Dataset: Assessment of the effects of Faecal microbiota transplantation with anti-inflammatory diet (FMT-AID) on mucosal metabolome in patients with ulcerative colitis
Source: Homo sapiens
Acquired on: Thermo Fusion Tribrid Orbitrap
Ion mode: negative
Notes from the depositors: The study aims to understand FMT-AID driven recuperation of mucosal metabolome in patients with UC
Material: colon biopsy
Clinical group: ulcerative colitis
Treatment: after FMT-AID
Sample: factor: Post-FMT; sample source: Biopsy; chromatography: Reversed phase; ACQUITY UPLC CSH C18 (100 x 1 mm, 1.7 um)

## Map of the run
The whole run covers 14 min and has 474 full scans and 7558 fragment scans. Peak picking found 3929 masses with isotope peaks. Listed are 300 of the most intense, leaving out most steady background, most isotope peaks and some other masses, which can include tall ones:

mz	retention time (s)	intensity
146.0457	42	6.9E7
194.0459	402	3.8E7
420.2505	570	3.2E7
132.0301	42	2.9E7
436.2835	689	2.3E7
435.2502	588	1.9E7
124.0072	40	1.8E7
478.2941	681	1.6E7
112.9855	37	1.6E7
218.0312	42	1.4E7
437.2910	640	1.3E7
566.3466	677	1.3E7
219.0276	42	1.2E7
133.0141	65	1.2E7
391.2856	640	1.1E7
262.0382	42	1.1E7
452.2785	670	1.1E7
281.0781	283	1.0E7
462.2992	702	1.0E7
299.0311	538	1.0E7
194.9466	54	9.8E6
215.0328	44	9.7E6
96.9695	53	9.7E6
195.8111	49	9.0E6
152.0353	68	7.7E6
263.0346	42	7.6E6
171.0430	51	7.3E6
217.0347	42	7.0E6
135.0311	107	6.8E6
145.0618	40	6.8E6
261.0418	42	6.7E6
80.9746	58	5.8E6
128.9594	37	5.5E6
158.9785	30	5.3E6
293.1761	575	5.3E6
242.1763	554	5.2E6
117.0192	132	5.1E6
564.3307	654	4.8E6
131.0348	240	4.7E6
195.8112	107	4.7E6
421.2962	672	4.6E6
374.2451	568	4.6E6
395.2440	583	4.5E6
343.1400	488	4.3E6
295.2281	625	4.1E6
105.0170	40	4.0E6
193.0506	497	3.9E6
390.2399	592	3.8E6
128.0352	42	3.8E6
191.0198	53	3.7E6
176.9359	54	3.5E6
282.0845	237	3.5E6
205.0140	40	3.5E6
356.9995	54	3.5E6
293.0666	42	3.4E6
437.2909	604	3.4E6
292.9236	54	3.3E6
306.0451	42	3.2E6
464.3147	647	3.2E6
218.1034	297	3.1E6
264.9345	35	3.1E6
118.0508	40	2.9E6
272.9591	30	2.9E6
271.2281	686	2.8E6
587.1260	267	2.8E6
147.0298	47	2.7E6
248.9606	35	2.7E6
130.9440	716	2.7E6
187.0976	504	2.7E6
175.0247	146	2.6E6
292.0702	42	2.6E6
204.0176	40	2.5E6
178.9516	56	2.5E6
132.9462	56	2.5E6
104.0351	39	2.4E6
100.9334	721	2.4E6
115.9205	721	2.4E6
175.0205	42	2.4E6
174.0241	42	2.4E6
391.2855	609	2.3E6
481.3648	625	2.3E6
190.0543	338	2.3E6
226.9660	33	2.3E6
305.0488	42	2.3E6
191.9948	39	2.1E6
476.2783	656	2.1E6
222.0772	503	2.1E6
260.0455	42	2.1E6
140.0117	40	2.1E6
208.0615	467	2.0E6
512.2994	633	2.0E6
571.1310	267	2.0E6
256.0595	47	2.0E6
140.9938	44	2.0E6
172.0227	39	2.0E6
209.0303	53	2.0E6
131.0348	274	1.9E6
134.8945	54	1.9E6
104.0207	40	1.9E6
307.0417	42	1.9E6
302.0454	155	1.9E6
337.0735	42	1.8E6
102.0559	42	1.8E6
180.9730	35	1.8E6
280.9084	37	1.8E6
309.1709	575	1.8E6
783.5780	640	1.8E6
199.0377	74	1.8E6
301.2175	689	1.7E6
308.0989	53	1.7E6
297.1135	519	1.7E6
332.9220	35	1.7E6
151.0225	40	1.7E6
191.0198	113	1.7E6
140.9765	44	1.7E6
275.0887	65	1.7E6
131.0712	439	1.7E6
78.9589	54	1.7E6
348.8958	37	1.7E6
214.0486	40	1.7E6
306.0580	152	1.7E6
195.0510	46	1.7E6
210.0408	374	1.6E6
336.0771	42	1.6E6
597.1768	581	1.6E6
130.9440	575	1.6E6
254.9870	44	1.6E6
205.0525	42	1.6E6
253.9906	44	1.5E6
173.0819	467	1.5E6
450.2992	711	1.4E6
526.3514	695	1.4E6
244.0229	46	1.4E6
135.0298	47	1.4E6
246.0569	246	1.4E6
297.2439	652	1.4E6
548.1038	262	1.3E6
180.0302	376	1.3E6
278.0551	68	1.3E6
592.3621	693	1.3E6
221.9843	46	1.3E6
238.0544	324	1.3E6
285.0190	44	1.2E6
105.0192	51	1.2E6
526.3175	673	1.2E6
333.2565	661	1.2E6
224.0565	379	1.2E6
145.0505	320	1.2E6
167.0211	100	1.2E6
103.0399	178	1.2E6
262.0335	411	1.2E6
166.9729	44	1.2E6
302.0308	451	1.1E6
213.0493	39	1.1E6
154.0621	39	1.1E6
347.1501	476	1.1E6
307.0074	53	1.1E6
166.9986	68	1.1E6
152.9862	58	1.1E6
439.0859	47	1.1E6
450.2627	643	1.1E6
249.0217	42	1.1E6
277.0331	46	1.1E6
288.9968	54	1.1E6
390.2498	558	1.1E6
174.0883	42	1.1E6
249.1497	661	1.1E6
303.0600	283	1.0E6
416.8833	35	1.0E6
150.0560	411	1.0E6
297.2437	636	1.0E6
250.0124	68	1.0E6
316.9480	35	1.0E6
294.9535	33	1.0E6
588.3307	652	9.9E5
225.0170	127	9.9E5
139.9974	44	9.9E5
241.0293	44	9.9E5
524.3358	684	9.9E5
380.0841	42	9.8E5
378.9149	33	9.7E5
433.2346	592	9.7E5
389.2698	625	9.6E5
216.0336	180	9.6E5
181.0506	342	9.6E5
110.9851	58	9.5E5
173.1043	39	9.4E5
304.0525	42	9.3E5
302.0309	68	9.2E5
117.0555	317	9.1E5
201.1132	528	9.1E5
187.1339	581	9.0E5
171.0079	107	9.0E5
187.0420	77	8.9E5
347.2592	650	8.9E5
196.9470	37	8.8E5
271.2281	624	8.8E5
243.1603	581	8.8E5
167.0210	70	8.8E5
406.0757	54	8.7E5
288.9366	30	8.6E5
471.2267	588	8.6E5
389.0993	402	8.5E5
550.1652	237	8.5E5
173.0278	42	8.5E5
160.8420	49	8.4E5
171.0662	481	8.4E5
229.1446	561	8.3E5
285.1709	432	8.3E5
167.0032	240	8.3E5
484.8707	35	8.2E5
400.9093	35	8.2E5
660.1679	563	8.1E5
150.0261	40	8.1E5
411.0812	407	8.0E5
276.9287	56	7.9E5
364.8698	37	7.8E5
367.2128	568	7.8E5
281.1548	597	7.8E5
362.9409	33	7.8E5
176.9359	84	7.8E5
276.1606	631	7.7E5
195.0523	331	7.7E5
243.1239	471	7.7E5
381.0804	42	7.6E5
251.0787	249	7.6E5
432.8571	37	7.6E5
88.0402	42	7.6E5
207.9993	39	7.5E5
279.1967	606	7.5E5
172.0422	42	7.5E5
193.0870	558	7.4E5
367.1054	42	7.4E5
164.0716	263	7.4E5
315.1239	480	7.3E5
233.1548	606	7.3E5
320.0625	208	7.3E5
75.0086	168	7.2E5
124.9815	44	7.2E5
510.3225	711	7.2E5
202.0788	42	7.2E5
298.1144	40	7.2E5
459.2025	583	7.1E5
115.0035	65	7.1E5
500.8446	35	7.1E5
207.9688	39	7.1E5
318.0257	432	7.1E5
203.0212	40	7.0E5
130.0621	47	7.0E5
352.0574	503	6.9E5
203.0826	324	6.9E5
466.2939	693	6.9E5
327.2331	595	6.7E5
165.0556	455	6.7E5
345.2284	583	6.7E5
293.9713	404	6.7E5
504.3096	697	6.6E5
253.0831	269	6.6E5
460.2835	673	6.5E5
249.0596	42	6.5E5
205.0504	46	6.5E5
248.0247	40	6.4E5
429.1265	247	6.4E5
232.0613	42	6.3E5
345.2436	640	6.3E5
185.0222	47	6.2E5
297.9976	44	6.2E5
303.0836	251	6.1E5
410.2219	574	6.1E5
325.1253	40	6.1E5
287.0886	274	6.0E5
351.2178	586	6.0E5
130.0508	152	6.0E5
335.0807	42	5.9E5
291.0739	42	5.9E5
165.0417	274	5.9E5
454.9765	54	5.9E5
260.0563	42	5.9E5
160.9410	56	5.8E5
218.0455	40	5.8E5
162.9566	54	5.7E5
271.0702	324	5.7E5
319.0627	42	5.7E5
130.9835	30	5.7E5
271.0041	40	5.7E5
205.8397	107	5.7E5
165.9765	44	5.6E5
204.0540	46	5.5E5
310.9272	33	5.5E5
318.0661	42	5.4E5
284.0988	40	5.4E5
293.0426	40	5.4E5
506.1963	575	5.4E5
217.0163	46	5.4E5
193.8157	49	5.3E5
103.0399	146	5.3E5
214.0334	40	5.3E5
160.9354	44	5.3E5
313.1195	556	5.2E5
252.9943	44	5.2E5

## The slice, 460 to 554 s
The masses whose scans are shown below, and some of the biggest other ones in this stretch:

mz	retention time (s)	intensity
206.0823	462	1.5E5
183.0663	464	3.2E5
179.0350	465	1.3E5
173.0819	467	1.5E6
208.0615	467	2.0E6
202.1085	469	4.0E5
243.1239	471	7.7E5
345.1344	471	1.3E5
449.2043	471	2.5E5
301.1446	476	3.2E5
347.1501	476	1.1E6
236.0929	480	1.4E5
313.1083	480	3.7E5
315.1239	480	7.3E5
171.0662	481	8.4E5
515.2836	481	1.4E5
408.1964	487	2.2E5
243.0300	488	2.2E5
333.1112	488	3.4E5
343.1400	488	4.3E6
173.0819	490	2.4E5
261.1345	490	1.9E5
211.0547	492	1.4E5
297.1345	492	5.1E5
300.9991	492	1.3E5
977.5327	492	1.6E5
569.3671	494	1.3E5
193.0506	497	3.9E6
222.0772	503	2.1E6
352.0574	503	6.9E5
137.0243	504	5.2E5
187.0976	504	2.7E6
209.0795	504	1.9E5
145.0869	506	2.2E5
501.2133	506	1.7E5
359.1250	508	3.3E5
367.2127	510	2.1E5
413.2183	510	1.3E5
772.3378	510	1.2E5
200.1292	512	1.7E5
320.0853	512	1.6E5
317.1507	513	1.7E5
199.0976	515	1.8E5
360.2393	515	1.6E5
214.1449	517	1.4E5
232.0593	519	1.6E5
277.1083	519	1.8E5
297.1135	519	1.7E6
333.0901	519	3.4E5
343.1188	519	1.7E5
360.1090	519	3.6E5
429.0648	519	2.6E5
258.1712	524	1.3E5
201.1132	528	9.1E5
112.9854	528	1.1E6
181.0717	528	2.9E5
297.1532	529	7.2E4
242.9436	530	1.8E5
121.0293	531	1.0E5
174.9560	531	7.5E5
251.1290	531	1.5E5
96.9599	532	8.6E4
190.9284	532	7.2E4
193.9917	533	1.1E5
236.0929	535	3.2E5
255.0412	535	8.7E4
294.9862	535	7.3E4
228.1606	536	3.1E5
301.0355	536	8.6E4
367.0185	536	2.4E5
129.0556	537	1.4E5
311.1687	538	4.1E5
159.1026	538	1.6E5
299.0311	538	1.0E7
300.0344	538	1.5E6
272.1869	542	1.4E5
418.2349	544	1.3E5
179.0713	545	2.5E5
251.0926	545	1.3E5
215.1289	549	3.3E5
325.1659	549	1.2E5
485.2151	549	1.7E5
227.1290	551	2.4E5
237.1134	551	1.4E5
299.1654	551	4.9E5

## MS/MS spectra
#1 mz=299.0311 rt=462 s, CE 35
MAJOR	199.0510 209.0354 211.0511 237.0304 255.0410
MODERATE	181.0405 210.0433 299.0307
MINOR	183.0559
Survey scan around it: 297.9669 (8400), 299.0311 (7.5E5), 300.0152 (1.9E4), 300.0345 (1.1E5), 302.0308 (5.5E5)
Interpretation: Tentatively Cinnabarinic acid, Nc1c(C(=O)O)c2nc3c(C(=O)O)cccc3oc-2cc1=O (C14H8N2O6, [M-H]-). (p = 0.51). Likely class: Diazanaphthalenes.
Fragment ions:
183.0559: C11H7N2O-
199.0510: C11H7N2O2-
211.0511: C12H7N2O2-
255.0410: C13H7N2O4-
299.0307: C14H7N2O6- precursor
Candidates for C14H8N2O6 [M-H]-, with the chance of each:
Cinnabarinic acid, Nc1c(C(=O)O)c2nc3c(C(=O)O)cccc3oc-2cc1=O (51%)
none of these (49%)

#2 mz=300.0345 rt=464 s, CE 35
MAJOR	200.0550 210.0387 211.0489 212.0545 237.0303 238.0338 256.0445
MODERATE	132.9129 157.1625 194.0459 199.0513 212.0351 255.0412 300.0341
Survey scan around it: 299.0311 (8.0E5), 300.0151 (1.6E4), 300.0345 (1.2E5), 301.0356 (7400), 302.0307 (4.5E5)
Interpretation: Composition C14H7N2O6-; not identified further. What was isolated is the M+1 isotope of that ion.

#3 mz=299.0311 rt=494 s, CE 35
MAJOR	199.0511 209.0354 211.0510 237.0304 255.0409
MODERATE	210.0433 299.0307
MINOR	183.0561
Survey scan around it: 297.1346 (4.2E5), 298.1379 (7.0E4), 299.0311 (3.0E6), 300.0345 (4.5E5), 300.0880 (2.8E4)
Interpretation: Tentatively Cinnabarinic acid, Nc1c(C(=O)O)c2nc3c(C(=O)O)cccc3oc-2cc1=O (C14H8N2O6, [M-H]-). (p = 0.51). Likely class: Diazanaphthalenes.
Fragment ions:
183.0561: C11H7N2O-
199.0511: C11H7N2O2-
211.0510: C12H7N2O2-
255.0409: C13H7N2O4-
299.0307: C14H7N2O6- precursor
Candidates for C14H8N2O6 [M-H]-, with the chance of each:
Cinnabarinic acid, Nc1c(C(=O)O)c2nc3c(C(=O)O)cccc3oc-2cc1=O (51%)
none of these (49%)

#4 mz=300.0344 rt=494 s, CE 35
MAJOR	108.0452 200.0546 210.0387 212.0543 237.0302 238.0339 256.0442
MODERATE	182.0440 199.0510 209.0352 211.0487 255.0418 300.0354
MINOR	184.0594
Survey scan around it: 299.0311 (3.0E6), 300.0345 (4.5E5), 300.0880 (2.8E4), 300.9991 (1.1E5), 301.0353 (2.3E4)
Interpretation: Composition C14H7N2O6-; not identified further. What was isolated is the M+1 isotope of that ion.

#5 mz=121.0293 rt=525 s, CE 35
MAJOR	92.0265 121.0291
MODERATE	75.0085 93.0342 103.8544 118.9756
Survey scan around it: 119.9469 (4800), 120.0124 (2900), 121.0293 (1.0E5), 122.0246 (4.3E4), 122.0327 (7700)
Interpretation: [M-H]- of C7H6O2; a weak lead is 4-hydroxybenzaldehyde, O=Cc1ccc(O)cc1 or something close to it. (p = 0.63). Likely class: Organooxygen compounds.
Fragment ions:
92.0265: C6H4O-•
93.0342: C6H5O-
121.0291: C7H5O2- precursor
Candidates for C7H6O2 [M-H]-, with the chance of each:
4-hydroxybenzaldehyde, O=Cc1ccc(O)cc1 (24%)
3-Hydroxybenzaldehyde, O=Cc1cccc(O)c1 (18%)
3-(hydroxymethylidene)cyclopenta-1,4-diene-1-carbaldehyde, O=CC1=CC(=CO)C=C1 (4%)
none of these (54%)

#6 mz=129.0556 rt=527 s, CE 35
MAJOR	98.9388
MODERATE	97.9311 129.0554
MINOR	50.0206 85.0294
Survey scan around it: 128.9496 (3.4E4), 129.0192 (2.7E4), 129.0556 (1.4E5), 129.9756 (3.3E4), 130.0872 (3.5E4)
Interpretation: Ion formula probably C6H9O3-. This scan alone may not settle the call. Some main peaks are unassigned, so the spectrum may be mixed.

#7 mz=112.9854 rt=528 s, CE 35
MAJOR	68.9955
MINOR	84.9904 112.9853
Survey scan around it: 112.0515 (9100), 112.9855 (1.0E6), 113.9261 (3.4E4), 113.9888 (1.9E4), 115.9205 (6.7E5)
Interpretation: [M-H]- of C2HF3O2, probably Trifluoroacetic acid, O=C(O)C(F)(F)F. (p = 0.81). Likely class: Carboxylic acids and derivatives.
Fragment ions:
68.9955: CF3-
84.9904: CF3O-
112.9853: C2F3O2- precursor
Candidates for C2HF3O2 [M-H]-, with the chance of each:
Trifluoroacetic acid, O=C(O)C(F)(F)F (81%)
none of these (19%)

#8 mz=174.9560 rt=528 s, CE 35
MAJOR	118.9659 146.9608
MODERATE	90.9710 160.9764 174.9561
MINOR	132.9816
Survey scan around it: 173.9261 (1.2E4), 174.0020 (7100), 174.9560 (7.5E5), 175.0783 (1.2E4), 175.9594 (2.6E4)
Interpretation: Reads as calcium adduct ion (CaC3H3O6-). (p = 0.89)

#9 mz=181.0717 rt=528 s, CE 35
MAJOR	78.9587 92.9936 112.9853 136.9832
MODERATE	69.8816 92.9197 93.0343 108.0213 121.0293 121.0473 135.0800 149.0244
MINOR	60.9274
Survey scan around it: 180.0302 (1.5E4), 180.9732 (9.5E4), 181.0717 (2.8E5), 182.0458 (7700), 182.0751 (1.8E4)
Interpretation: Ion formula probably C6H13O6-. Some main peaks are unassigned, so the spectrum may be mixed.

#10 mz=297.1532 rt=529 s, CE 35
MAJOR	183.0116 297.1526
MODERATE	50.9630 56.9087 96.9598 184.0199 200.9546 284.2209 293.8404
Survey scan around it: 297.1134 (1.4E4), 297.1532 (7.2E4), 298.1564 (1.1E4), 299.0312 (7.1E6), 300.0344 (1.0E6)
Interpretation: [M-H]- of C16H26O3S; a weak lead is 4-decan-3-ylbenzenesulfonic acid, CCCCCCCC(CC)c1ccc(S(=O)(=O)O)cc1 or something close to it. (p = 0.50). Likely class: Benzene and substituted derivatives. This scan alone may not settle the call.
Fragment ions:
183.0116: C8H7O3S-
184.0199: C8H8O3S-•
297.1526: C16H25O3S- precursor

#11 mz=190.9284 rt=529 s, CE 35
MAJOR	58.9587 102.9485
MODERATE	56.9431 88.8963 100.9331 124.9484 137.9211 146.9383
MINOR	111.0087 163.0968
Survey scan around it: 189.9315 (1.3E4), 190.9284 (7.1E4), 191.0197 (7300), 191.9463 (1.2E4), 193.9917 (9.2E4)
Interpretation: Likely inorganic or metal-containing ion. (p = 0.80)

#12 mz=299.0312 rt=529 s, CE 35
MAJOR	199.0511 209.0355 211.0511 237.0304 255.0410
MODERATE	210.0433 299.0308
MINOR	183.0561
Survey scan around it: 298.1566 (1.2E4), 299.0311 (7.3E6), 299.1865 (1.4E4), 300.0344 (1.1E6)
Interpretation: Tentatively Cinnabarinic acid, Nc1c(C(=O)O)c2nc3c(C(=O)O)cccc3oc-2cc1=O (C14H8N2O6, [M-H]-). (p = 0.51). Likely class: Diazanaphthalenes.
Fragment ions:
183.0561: C11H7N2O-
199.0511: C11H7N2O2-
211.0511: C12H7N2O2-
255.0410: C13H7N2O4-
299.0308: C14H7N2O6- precursor
Candidates for C14H8N2O6 [M-H]-, with the chance of each:
Cinnabarinic acid, Nc1c(C(=O)O)c2nc3c(C(=O)O)cccc3oc-2cc1=O (51%)
none of these (49%)

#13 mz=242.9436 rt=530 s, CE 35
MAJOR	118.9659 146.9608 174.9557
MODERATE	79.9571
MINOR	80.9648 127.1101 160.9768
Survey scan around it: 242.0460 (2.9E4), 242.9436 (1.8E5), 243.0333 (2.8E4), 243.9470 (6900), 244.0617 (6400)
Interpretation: Likely inorganic or metal-containing ion. This scan alone may not settle the call. (p = 0.78)

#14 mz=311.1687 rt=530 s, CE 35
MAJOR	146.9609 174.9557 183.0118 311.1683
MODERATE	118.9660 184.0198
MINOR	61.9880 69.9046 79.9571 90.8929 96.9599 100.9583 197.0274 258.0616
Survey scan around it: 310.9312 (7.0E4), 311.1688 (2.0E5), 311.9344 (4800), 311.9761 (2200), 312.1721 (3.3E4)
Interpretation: Composition C17H27O3S-; not identified further.

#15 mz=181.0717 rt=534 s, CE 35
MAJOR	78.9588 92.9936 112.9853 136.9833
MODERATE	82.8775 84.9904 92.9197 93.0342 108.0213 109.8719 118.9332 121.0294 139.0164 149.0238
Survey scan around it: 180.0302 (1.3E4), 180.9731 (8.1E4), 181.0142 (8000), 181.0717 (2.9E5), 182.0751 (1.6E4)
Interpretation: Ion formula probably C6H13O6-. Some main peaks are unassigned, so the spectrum may be mixed.

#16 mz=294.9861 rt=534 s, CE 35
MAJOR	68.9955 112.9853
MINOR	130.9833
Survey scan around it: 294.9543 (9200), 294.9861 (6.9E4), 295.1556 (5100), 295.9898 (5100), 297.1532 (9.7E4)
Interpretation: Likely inorganic or metal-containing ion. (p = 0.80)

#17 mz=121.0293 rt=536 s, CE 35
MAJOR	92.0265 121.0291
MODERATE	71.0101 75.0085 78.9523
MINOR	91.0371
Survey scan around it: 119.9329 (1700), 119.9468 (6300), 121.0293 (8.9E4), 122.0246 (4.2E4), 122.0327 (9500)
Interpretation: Ion formula probably C7H5O2-. (p = 0.54).
Fragment ions:
92.0265: C6H4O-•
121.0291: C7H5O2- precursor
Candidates for C7H6O2 [M-H]-, with the chance of each:
4-hydroxybenzaldehyde, O=Cc1ccc(O)cc1 (36%)
none of these (64%)

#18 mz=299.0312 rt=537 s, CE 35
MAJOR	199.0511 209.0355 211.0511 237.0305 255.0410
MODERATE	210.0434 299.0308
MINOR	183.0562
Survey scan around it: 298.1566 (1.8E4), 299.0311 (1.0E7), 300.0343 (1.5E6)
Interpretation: Tentatively Cinnabarinic acid, Nc1c(C(=O)O)c2nc3c(C(=O)O)cccc3oc-2cc1=O (C14H8N2O6, [M-H]-). (p = 0.51). Likely class: Diazanaphthalenes.
Fragment ions:
183.0562: C11H7N2O-
199.0511: C11H7N2O2-
211.0511: C12H7N2O2-
255.0410: C13H7N2O4-
299.0308: C14H7N2O6- precursor
Candidates for C14H8N2O6 [M-H]-, with the chance of each:
Cinnabarinic acid, Nc1c(C(=O)O)c2nc3c(C(=O)O)cccc3oc-2cc1=O (51%)
none of these (49%)

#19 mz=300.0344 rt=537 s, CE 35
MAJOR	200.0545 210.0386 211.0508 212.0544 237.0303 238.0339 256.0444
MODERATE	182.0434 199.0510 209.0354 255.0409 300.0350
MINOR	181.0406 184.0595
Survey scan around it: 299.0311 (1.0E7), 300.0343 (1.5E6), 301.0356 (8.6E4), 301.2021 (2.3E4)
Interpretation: Composition C14H7N2O6-; not identified further. What was isolated is the M+1 isotope of that ion.

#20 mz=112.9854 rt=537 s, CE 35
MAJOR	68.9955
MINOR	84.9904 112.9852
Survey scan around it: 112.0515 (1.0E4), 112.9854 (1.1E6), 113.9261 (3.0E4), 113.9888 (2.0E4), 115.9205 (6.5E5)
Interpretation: [M-H]- of C2HF3O2, probably Trifluoroacetic acid, O=C(O)C(F)(F)F. (p = 0.81). Likely class: Carboxylic acids and derivatives.
Fragment ions:
68.9955: CF3-
84.9904: CF3O-
112.9852: C2F3O2- precursor
Candidates for C2HF3O2 [M-H]-, with the chance of each:
Trifluoroacetic acid, O=C(O)C(F)(F)F (81%)
none of these (19%)

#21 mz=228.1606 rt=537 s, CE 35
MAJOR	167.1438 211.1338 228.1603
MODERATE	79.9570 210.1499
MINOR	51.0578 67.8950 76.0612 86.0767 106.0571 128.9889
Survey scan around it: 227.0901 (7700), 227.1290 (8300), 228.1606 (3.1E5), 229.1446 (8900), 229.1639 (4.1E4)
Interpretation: Composition C12H22NO3-; not identified further. This scan alone may not settle the call. (p = 0.93).
Fragment ions:
167.1438: C11H19O-
210.1499: C12H20NO2-
211.1338: C12H19O3-
228.1603: C12H22NO3- precursor

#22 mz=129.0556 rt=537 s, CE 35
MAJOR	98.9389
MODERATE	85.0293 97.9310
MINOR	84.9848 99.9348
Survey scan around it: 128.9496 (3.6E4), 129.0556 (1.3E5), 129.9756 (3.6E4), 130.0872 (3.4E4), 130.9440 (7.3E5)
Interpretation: Ion formula probably C6H9O3-. This scan alone may not settle the call. Some main peaks are unassigned, so the spectrum may be mixed.

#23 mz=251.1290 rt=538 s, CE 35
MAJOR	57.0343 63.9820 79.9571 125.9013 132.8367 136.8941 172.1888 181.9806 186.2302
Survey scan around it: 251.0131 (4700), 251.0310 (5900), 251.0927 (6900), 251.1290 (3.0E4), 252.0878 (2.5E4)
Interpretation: Composition C14H19O4-; not identified further. This scan alone may not settle the call. Some main peaks are unassigned, so the spectrum may be mixed.

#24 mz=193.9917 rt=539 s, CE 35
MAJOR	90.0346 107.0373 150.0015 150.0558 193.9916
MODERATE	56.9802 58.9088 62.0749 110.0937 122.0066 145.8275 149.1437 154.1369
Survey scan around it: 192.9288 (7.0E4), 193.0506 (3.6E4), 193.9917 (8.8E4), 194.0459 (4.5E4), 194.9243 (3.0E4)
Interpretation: Ion formula probably C8H4NO3S-. Another ion of the same compound would help confirm this. (p = 0.75).
Fragment ions:
56.9802: C2HS-
90.0346: C6H4N-
122.0066: C6H4NS-
150.0015: C7H4NOS-
193.9916: C8H4NO3S- precursor

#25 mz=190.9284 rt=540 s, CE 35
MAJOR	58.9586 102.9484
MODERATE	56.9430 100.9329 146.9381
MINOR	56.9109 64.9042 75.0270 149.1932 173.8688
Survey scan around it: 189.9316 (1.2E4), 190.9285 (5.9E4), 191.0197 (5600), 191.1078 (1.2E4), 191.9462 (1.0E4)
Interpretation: Likely inorganic or metal-containing ion. (p = 0.80)

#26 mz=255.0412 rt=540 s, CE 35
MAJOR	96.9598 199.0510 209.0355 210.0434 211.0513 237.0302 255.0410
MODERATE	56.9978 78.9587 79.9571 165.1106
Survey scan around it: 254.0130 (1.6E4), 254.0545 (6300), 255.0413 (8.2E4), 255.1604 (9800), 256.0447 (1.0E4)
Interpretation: This mass peaks at the same time as that of scan 1, whose fragments include this mass, so it may be a piece broken off in the ion source. Going by this scan only: Composition C13H7N2O4-; not identified further. (p = 1.00).
Fragment ions:
56.9978: C2HO2-
199.0510: C11H7N2O2-
211.0513: C12H7N2O2-
255.0410: C13H7N2O4- precursor

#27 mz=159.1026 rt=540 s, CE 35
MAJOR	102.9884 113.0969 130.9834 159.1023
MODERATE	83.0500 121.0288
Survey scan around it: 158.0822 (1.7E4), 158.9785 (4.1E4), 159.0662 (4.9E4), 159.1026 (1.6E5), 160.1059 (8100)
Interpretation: Ion formula probably C8H15O3-. (p = 0.80).
Fragment ions:
83.0500: C5H7O-
113.0969: C7H13O-
159.1023: C8H15O3- precursor

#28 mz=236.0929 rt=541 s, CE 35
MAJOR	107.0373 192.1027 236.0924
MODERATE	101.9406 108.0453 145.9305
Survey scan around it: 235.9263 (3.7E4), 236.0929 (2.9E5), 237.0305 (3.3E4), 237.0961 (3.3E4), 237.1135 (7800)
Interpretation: C12H14NO4-; most likely C12H15NO4 as [M-H]-. No structure assigned. (p = 0.99). Likely class: Benzene and substituted derivatives.
Fragment ions:
107.0373: C6H5NO-•
108.0453: C6H6NO-
192.1027: C11H14NO2-
236.0924: C12H14NO4- precursor

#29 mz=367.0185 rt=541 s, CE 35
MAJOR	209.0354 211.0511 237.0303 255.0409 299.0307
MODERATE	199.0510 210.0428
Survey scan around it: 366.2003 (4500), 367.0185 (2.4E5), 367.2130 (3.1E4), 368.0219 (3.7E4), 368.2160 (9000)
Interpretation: This mass peaks at the same time as that of scan 1, and the two masses fit one molecule, C14H8N2O6, as [M-H]- there and [M-H+HCOONa]- here. So this ion is probably C15H8N2NaO8-.
Fragment ions:
199.0510: C11H7N2O2-
211.0511: C12H7N2O2-
255.0409: C13H7N2O4-

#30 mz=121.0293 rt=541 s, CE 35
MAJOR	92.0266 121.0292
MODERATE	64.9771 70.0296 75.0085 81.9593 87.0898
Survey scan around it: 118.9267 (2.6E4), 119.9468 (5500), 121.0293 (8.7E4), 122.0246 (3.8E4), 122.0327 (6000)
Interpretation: Composition C7H5O2-; not identified further. This scan alone may not settle the call.

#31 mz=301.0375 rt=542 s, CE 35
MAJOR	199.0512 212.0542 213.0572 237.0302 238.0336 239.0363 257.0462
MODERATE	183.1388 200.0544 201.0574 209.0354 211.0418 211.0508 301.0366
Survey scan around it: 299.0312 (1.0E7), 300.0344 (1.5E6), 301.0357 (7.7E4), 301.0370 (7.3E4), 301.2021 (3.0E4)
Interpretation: Ion formula probably C14H7N2O6-. What was isolated is the M+2 isotope of that ion. The spectrum may be mixed.

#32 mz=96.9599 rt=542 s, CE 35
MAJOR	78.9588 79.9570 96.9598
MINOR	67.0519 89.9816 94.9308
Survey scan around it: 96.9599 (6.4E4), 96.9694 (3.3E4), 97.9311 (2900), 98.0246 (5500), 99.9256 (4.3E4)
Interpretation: Likely inorganic or metal-containing ion. (p = 0.65)

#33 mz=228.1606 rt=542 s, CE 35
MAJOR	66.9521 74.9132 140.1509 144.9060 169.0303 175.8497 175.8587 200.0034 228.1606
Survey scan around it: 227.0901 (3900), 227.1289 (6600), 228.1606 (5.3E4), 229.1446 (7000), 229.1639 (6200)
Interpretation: Ion formula probably C12H22NO3-. This scan alone may not settle the call. Some main peaks are unassigned, so the spectrum may be mixed.

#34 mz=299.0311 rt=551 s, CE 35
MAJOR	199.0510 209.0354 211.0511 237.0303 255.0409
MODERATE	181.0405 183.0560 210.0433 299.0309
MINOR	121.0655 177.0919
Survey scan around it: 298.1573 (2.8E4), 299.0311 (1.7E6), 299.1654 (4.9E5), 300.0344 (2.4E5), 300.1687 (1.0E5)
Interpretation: Tentatively Cinnabarinic acid, Nc1c(C(=O)O)c2nc3c(C(=O)O)cccc3oc-2cc1=O (C14H8N2O6, [M-H]-). (p = 0.51). Likely class: Diazanaphthalenes.
Fragment ions:
183.0560: C11H7N2O-
199.0510: C11H7N2O2-
211.0511: C12H7N2O2-
255.0409: C13H7N2O4-
299.0309: C14H7N2O6- precursor
Candidates for C14H8N2O6 [M-H]-, with the chance of each:
Cinnabarinic acid, Nc1c(C(=O)O)c2nc3c(C(=O)O)cccc3oc-2cc1=O (51%)
none of these (49%)

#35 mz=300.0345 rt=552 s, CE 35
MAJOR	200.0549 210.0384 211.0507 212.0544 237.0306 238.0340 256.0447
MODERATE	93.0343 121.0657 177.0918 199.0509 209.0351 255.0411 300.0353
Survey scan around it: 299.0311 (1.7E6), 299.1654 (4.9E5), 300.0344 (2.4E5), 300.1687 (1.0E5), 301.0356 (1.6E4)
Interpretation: Composition C14H7N2O6-; not identified further. What was isolated is the M+1 isotope of that ion.

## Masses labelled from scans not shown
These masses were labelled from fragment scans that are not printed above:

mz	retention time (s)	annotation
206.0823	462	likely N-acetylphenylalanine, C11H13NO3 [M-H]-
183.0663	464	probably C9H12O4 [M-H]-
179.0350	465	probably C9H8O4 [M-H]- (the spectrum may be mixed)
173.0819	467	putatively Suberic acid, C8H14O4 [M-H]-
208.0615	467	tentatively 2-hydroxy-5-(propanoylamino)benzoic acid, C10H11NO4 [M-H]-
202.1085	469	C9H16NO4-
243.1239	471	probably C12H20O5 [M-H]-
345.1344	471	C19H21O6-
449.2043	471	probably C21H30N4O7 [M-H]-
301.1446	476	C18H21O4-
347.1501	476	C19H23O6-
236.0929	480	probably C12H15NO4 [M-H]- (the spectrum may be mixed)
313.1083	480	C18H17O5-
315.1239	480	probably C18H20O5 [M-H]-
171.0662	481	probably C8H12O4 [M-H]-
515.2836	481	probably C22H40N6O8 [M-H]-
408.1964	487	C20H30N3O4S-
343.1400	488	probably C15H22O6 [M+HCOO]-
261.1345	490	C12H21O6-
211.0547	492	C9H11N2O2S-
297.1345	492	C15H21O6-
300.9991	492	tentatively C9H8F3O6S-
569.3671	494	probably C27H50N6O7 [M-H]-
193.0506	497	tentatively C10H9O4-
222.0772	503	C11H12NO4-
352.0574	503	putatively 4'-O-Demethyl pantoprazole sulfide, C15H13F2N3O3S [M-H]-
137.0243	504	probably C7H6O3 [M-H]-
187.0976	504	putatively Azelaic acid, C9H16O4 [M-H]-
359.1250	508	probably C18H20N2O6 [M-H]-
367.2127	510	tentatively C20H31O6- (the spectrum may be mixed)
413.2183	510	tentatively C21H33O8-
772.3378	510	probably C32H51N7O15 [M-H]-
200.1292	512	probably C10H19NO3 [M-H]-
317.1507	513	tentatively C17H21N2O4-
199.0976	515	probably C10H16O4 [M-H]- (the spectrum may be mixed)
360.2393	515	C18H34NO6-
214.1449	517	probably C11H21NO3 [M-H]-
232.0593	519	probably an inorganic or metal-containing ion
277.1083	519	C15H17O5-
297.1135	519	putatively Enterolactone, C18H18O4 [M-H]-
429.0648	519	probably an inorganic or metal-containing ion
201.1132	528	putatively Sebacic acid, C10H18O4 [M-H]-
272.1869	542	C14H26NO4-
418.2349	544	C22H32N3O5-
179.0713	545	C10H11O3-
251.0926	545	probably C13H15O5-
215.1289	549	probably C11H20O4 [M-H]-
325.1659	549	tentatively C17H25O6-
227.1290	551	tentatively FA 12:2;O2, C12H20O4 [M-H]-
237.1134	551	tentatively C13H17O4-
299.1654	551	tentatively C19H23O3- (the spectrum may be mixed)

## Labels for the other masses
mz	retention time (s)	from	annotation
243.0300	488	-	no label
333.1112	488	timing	probably [M+Cl]- of the molecule that gives 343.1400 (C15H22O6)
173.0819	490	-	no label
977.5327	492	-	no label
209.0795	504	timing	probably [M+Na-2H]- of the molecule that gives 187.0976 (putatively Azelaic acid)
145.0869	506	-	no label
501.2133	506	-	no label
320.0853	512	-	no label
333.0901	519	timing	probably [M+Cl]- of the molecule that gives 297.1135 (putatively Enterolactone)
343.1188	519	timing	probably [M+HCOO]- of the molecule that gives 297.1135 (putatively Enterolactone)
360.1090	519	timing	probably [M+NO3]- of the molecule that gives 297.1135 (putatively Enterolactone)
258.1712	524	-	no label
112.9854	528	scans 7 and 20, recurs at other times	likely Trifluoroacetic acid, C2HF3O2 [M-H]-, usually a lab contaminant (perhaps background, or a peak's tail)
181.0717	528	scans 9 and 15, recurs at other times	tentatively C6H13O6- (the spectrum may be mixed) (perhaps background, or a peak's tail)
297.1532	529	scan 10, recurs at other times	tentatively 4-decan-3-ylbenzenesulfonic acid or an isomer, C16H26O3S [M-H]-, usually a lab contaminant (perhaps background, or a peak's tail)
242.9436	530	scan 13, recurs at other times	probably an inorganic or metal-containing ion (perhaps background, or a peak's tail)
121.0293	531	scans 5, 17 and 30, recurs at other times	tentatively 4-hydroxybenzaldehyde or an isomer, C7H6O2 [M-H]- (perhaps background, or a peak's tail)
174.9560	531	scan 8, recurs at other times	probably a calcium adduct ion (perhaps background, or a peak's tail)
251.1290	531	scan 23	probably C14H19O4- (the spectrum may be mixed)
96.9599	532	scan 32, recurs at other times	probably an inorganic or metal-containing ion (perhaps background, or a peak's tail)
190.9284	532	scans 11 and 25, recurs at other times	probably an inorganic or metal-containing ion (perhaps background, or a peak's tail)
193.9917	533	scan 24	tentatively C8H4NO3S-
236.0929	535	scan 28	probably C12H15NO4 [M-H]-
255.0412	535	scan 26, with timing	C13H7N2O4-, probably an in-source fragment of the molecule that gives 299.0311 (tentatively Cinnabarinic acid)
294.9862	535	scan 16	probably an inorganic or metal-containing ion
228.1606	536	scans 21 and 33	probably C12H22NO3-
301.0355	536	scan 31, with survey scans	probably an isotope peak of 299.0311
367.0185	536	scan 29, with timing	probably [M-H+HCOONa]- of the molecule that gives 299.0311 (tentatively Cinnabarinic acid)
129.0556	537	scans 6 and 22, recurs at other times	tentatively C6H9O3- (the spectrum may be mixed) (perhaps background, or a peak's tail)
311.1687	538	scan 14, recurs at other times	probably C17H27O3S- (perhaps background, or a peak's tail)
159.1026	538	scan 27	tentatively C8H15O3-
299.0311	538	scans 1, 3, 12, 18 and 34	tentatively Cinnabarinic acid, C14H8N2O6 [M-H]-
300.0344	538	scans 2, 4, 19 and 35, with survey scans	probably an isotope peak of 299.0311
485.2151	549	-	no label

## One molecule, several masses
- At 488 s, 2 masses probably come from one molecule, C15H22O6: 343.1400 [M+HCOO]- and 333.1112 [M+Cl]-.
- At 504 s, 2 masses probably come from one molecule, putatively Azelaic acid (C9H16O4): 187.0976 [M-H]- and 209.0795 [M+Na-2H]-.
- At 519 s, 4 masses probably come from one molecule, putatively Enterolactone (C18H18O4): 297.1135 [M-H]-, 343.1188 [M+HCOO]-, 333.0901 [M+Cl]- and 360.1090 [M+NO3]-.
- At 538 s, 3 masses probably come from one molecule, tentatively Cinnabarinic acid (C14H8N2O6): 299.0311 [M-H]-, 367.0185 [M-H+HCOONa]- and 255.0412 fragment.